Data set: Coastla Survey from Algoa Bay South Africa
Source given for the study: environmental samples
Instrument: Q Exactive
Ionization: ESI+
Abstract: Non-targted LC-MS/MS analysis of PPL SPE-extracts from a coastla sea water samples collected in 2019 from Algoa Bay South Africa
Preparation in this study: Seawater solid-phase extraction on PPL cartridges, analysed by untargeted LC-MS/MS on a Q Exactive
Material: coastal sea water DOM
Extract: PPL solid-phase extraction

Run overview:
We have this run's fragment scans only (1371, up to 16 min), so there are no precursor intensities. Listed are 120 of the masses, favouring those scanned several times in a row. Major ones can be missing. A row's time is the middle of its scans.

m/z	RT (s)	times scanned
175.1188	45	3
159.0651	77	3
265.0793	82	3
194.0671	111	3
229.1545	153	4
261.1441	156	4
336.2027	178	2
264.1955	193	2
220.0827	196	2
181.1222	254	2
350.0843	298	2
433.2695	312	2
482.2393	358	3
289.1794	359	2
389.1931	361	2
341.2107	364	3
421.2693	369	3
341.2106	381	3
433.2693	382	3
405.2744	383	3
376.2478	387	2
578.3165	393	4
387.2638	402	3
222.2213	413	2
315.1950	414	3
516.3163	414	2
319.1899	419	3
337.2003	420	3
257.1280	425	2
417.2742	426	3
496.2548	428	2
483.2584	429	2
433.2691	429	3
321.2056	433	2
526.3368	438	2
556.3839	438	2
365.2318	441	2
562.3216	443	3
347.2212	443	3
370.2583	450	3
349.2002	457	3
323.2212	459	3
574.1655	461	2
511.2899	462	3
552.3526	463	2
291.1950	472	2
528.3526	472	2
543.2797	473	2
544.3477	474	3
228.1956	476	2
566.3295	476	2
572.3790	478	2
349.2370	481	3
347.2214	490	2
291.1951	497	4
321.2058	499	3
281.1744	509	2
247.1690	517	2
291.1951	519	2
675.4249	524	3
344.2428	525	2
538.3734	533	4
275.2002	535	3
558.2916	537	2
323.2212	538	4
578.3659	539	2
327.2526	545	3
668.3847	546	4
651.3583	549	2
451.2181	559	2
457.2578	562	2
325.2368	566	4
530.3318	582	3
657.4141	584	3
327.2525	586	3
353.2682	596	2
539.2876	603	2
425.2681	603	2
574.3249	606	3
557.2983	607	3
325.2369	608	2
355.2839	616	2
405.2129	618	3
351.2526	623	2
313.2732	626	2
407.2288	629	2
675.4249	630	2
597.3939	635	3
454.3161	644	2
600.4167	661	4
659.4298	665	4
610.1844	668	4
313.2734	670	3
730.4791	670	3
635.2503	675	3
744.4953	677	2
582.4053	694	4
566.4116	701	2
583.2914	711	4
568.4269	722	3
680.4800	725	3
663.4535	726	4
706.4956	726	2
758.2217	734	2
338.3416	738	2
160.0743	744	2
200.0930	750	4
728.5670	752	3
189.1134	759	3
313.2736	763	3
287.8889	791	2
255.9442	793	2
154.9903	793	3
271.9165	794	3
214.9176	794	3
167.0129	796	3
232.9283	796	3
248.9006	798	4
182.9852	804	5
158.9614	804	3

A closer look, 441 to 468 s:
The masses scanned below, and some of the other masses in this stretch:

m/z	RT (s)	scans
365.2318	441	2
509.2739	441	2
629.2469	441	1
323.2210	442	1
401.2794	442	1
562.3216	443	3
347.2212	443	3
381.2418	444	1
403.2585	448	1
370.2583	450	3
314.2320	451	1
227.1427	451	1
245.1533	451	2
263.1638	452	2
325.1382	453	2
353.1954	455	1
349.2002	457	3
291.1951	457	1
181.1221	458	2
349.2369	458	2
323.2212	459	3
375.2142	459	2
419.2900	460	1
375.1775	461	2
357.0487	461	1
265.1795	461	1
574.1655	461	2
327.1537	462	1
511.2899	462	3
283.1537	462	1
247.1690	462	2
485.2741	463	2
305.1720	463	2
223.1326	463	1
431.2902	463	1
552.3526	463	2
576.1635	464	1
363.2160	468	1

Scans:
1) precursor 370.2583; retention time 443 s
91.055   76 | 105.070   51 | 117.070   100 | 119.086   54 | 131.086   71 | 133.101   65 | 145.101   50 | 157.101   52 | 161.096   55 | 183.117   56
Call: Assigned ions: 183.117 C14H15+, 161.096 C11H13O+, 131.086 C10H11+, 119.086 C9H11+, 117.070 C9H9+, 91.055 C7H7+. The ion is C20H36NO5+.

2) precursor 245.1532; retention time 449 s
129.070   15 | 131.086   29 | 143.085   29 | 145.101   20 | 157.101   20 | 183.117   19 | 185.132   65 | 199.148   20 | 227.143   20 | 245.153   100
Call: Fragment formulas: 185.132 C14H17+, 157.101 C12H13+, 143.085 C11H11+, 131.086 C10H11+. The ion is C16H21O2+.

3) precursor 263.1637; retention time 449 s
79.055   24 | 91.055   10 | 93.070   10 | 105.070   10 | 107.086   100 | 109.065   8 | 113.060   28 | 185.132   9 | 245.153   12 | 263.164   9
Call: Peaks explained: 113.060 C6H9O2+, 107.086 C8H11+. The ion is C16H23O3+.

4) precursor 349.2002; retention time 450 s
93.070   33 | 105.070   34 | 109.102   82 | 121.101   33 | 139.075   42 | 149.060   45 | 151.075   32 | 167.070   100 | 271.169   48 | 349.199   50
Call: Fragment formulas: 271.169 C18H23O2+, 167.070 C9H11O3+, 149.060 C9H9O2+, 109.102 C8H13+. The ion is C20H29O5+.

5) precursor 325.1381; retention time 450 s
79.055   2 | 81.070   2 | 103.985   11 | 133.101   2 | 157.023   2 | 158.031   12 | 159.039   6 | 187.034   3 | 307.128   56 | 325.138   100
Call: Neutral losses: H2O to 307.128. Formula: undetermined. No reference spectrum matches.

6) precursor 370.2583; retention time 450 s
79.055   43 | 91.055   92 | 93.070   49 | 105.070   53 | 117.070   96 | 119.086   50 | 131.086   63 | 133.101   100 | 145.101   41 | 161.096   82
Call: Assigned ions: 161.096 C11H13O+, 131.086 C10H11+, 119.086 C9H11+, 117.070 C9H9+, 105.070 C8H9+, 91.055 C7H7+. The ion is C20H36NO5+.

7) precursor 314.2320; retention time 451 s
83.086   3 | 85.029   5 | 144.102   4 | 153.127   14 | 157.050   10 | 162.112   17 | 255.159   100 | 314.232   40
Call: Assigned product ions: 255.159 C14H23O4+, 162.112 C7H16NO3+, 157.050 C7H9O4+, 153.127 C10H17O+, 144.102 C7H14NO2+, 85.029 C4H5O2+. The ion is C17H32NO4+. Class: Fatty Acyls.

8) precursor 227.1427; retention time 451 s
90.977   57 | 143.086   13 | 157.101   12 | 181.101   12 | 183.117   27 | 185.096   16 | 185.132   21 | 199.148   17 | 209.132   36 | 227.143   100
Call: Neutral losses: H2O to 209.132, CO to 199.148, C2H2O to 185.132, C3H6 to 185.096. Assigned ions: 209.132 C16H17+, 199.148 C15H19+, 185.132 C14H17+, 185.096 C13H13O+, 183.117 C14H15+, 143.086 C11H11+. The ion is C16H19O+.

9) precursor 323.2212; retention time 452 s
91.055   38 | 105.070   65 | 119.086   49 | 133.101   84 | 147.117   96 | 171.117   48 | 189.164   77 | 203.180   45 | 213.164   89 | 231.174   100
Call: Fragments: 231.174 C16H23O+, 213.164 C16H21+, 189.164 C14H21+, 147.117 C11H15+. The ion is C19H31O4+.

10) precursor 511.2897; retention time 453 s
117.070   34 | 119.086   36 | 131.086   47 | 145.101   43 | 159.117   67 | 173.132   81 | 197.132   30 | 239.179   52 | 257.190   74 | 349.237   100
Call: Neutral losses: C6H10O5 to 349.237. Assigned ions: 349.237 C21H33O4+, 257.190 C18H25O+, 173.132 C13H17+, 159.117 C12H15+. A weak lead: MGMG 18:5, C27H42O9, [M+H]+.

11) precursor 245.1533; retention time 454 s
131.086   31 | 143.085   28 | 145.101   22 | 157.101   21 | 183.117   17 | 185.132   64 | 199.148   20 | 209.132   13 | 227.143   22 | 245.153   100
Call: Fragment formulas: 227.143 C16H19O+, 185.132 C14H17+, 143.085 C11H11+, 131.086 C10H11+. The ion is C16H21O2+.

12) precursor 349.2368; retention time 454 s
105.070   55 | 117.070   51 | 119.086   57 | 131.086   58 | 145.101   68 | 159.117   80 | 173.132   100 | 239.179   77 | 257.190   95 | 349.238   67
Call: Peaks explained: 257.190 C18H25O+, 239.179 C18H23+, 173.132 C13H17+, 159.117 C12H15+. The ion is C21H33O4+.

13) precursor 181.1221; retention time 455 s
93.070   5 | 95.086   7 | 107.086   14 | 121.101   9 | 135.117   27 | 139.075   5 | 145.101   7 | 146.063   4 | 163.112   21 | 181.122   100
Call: Peaks explained: 163.112 C11H15O+, 135.117 C10H15+, 107.086 C8H11+, 95.086 C7H11+. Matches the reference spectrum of Dihydroactinidiolide. Formula C11H16O2, ion [M+H]+, structure CC1(C)CCCC2(C)OC(=O)C=C12. (Organoheterocyclic compounds > Benzofurans)

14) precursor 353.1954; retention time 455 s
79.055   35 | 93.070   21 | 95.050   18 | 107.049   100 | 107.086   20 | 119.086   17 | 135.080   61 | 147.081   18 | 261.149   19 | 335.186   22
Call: Fragments: 335.186 C19H27O5+, 135.080 C9H11O+, 107.049 C7H7O+, 79.055 C6H7+. C19H29O6+; most likely C19H28O6 as [M+H]+. No structure assigned.

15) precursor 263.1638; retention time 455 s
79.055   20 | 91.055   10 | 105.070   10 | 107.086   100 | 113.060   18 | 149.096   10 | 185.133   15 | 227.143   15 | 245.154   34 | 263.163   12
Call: Assigned product ions: 245.154 C16H21O2+, 107.086 C8H11+, 79.055 C6H7+. The ion is C16H23O3+.

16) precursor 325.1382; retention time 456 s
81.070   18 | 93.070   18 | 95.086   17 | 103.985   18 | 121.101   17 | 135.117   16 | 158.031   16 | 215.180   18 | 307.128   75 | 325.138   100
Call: Neutral losses: H2O to 307.128. Fragments with one fitting formula: 135.117 C10H15+, 95.086 C7H11+, 93.070 C7H9+, 81.070 C6H9+. Formula: undetermined. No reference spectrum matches.

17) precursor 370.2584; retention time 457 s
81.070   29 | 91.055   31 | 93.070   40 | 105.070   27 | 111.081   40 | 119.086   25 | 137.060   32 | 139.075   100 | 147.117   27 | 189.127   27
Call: The ion is C20H36NO5+. A better scan would help confirm this.

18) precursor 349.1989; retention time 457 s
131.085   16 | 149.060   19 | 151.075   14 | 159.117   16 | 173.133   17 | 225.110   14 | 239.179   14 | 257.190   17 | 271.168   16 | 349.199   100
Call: Tentative composition C18H30NaO5+. This ion alone may not settle the call.

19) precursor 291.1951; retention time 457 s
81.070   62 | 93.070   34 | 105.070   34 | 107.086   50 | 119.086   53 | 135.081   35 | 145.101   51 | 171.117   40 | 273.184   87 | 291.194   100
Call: Peaks explained: 273.184 C18H25O2+, 81.070 C6H9+. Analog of 8-[3-oxo-2-[(E)-pent-2-enyl]cyclopenten-1-yl]octanoic acid (CCC=CCC1=C(CCCCCCCC(=O)O)CCC1=O); mass difference -2.0157, -H2. (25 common, 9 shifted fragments) Formula C18H26O3, [M+H]+. Most simply two fewer hydrogens (one more ring or double bond), position undetermined. Treat the relationship as a lead only.

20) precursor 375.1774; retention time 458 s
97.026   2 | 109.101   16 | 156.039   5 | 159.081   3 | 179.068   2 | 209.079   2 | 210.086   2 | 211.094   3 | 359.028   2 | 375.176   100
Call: Fragment formulas: 211.094 C9H16NaO4+, 159.081 C11H11O+, 109.101 C8H13+. Tentative composition C19H28NaO6+.

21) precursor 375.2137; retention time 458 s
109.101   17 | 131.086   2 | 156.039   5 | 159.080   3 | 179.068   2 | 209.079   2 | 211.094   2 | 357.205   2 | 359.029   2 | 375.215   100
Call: Neutral losses: H2O to 357.205. Tentative composition C20H32NaO5+. A better scan would help confirm this.
Ranked candidates for C20H32O5 [M+Na]+: PGI2, CCCCCC(O)C=CC1C(O)CC2OC(=CCCCC(=O)O)CC21, p=0.19; other, p=0.81

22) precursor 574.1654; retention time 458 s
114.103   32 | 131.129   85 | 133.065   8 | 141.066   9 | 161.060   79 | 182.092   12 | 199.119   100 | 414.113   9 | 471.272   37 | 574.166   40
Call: Fragments with one fitting formula: 141.066 C6H9N2O2+, 131.129 C5H15N4+, 114.103 C5H12N3+. Formula: undetermined. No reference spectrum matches.

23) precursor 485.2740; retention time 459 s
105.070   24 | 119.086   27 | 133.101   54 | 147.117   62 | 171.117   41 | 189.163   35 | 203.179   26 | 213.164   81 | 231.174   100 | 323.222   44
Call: Neutral losses: C6H10O5 to 323.222. Assigned product ions: 323.222 C19H31O4+, 231.174 C16H23O+, 213.164 C16H21+, 189.163 C14H21+, 171.117 C13H15+, 147.117 C11H15+. A weak lead: MGMG 16:4, C25H40O9, [M+H]+.

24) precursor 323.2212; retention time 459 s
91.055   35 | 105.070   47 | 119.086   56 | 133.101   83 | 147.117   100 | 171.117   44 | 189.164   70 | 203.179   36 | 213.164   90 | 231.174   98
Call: Peaks explained: 231.174 C16H23O+, 147.117 C11H15+. The ion is C19H31O4+.

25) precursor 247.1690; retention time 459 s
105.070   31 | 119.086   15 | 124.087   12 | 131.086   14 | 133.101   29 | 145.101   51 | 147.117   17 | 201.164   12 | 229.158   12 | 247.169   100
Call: Fragments: 145.101 C11H13+, 105.070 C8H9+. The ion is C16H23O2+.

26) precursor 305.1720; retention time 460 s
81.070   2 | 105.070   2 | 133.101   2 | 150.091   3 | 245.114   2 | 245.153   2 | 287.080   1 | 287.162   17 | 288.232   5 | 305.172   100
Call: Neutral losses: H2O to 287.162. Assigned product ions: 287.162 C16H24NaO3+, 105.070 C8H9+. Tentative composition C16H26NaO4+.

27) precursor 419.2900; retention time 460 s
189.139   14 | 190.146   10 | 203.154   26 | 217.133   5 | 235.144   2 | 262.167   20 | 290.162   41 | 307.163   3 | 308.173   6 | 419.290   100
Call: Fragments: 217.133 C13H17N2O+, 203.154 C13H19N2+, 189.139 C12H17N2+. Tentative composition C24H39N2O4+.

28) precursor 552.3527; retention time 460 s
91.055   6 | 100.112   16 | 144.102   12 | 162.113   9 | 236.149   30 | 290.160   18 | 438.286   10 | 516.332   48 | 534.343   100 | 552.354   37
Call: Assigned ions: 534.343 C30H48NO7+, 516.332 C30H46NO6+. The ion is C30H50NO8+.

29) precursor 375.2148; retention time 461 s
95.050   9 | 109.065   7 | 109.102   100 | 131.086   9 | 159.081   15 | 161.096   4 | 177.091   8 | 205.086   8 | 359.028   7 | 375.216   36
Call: C20H32NaO5+; most likely C20H32O5 as [M+Na]+. No structure assigned. A better scan would help confirm this.

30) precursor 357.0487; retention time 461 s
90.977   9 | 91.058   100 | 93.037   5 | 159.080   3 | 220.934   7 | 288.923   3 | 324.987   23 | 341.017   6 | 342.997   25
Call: Tentative formulas, best first: C15H18ClN2O2S2+ 0.15. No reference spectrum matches.

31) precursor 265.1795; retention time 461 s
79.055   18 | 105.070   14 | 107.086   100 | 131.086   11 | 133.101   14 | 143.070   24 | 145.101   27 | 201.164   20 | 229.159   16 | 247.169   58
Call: Assigned product ions: 247.169 C16H23O2+, 107.086 C8H11+. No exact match. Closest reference: FA 18:2;O3 ([M+H-2H2O]+ 293.2111), shifted by -28.0313 (-C2H4). 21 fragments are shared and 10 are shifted. That gives C16H25O3+. The link is tentative.

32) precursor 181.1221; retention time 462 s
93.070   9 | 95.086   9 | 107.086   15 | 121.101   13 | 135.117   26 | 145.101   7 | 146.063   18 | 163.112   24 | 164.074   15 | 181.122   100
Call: Neutral losses: H2O to 163.112, 2 H2O to 145.101, CH2O2 to 135.117. Fragment formulas: 163.112 C11H15O+, 135.117 C10H15+. Likely Dihydroactinidiolide, CC1(C)CCCC2(C)OC(=O)C=C12 or a close isomer (C11H16O2, [M+H]+). Class: Benzofurans.
Ranked candidates for C11H16O2 [M+H]+: Dihydroactinidiolide, CC1(C)CCCC2(C)OC(=O)C=C12, p=0.40; other, p=0.60

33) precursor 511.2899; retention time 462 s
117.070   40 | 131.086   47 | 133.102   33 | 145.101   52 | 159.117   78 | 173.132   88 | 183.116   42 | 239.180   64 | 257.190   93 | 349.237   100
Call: Neutral losses: C6H10O5 to 349.237. Fragments: 349.237 C21H33O4+, 257.190 C18H25O+, 173.132 C13H17+. A weak lead: MGMG 18:5, C27H42O9, [M+H]+.

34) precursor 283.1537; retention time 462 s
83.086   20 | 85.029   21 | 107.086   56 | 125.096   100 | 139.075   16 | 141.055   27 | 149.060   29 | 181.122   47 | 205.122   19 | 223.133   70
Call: Neutral losses: C2H4O2 to 223.133. Assigned product ions: 223.133 C13H19O3+, 181.122 C11H17O2+, 125.096 C8H13O+, 107.086 C8H11+. C15H23O5+; most likely C15H22O5 as [M+H]+. No structure assigned.

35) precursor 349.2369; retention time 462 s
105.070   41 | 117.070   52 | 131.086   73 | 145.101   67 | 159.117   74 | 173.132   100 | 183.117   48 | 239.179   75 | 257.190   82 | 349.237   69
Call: Peaks explained: 257.190 C18H25O+, 239.179 C18H23+, 173.132 C13H17+, 159.117 C12H15+. The ion is C21H33O4+.

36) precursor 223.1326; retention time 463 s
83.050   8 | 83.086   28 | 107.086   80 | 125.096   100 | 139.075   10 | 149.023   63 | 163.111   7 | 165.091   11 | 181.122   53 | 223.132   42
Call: Peaks explained: 181.122 C11H17O2+, 165.091 C10H13O2+, 139.075 C8H11O2+, 125.096 C8H13O+, 107.086 C8H11+, 83.086 C6H11+. The ion is C13H19O3+.

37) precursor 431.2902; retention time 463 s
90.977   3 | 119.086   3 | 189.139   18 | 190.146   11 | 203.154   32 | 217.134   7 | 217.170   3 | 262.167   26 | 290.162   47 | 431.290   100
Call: Tentative composition C25H39N2O4+. This ion alone may not settle the call.

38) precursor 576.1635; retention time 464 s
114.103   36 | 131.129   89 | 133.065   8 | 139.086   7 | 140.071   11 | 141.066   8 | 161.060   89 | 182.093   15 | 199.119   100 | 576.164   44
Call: Fragments with one fitting formula: 141.066 C6H9N2O2+, 140.071 C7H10NO2+, 139.086 C7H11N2O+, 131.129 C5H15N4+, 114.103 C5H12N3+. Formula: undetermined. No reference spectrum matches.

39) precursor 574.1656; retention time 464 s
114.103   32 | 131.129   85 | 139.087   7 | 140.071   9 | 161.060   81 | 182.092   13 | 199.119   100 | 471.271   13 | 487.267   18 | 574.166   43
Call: Fragments with one fitting formula: 140.071 C7H10NO2+, 139.087 C7H11N2O+, 131.129 C5H15N4+, 114.103 C5H12N3+. Formula: undetermined. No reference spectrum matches.

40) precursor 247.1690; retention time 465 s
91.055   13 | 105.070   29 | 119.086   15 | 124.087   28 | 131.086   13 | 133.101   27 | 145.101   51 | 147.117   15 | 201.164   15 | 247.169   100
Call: Fragment formulas: 145.101 C11H13+, 105.070 C8H9+. The ion is C16H23O2+.

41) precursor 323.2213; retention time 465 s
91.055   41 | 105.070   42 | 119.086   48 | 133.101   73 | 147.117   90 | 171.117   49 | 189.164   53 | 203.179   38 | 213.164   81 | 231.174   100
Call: Fragments: 231.174 C16H23O+, 213.164 C16H21+, 147.117 C11H15+. The ion is C19H31O4+.

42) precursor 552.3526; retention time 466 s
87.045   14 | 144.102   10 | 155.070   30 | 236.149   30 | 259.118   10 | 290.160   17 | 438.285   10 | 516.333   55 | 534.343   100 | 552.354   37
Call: Fragments: 534.343 C30H48NO7+, 516.333 C30H46NO6+, 236.149 C10H22NO5+. The ion is C30H50NO8+.

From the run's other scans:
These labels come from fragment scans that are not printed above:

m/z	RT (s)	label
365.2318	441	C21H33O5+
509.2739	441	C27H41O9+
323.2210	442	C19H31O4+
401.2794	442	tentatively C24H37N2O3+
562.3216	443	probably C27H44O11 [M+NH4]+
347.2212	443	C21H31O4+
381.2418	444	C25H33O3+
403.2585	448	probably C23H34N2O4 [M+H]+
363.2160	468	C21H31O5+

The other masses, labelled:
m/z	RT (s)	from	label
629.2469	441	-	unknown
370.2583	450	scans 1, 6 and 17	C20H36NO5+
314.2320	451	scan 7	C17H32NO4+
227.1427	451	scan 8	C16H19O+
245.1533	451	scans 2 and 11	C16H21O2+
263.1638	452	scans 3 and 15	C16H23O3+
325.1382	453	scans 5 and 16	unknown
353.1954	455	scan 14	probably C19H28O6 [M+H]+
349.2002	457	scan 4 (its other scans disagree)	C20H29O5+
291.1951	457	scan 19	probably C18H26O3 [M+H]+
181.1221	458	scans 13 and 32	putatively Dihydroactinidiolide, C11H16O2 [M+H]+
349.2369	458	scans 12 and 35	C21H33O4+
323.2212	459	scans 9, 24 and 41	C19H31O4+
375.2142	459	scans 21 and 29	probably C20H32O5 [M+Na]+
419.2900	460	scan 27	tentatively C24H39N2O4+
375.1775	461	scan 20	tentatively C19H28NaO6+
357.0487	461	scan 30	unknown
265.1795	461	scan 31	C16H25O3+
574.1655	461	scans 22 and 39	unknown
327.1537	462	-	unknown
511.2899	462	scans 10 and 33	tentatively MGMG 18:5, C27H42O9 [M+H]+
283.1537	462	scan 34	probably C15H22O5 [M+H]+
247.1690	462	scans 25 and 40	C16H23O2+
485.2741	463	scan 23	tentatively MGMG 16:4, C25H40O9 [M+H]+
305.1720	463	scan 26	tentatively C16H26NaO4+
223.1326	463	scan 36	C13H19O3+
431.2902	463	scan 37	tentatively C25H39N2O4+
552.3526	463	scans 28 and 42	C30H50NO8+
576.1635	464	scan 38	unknown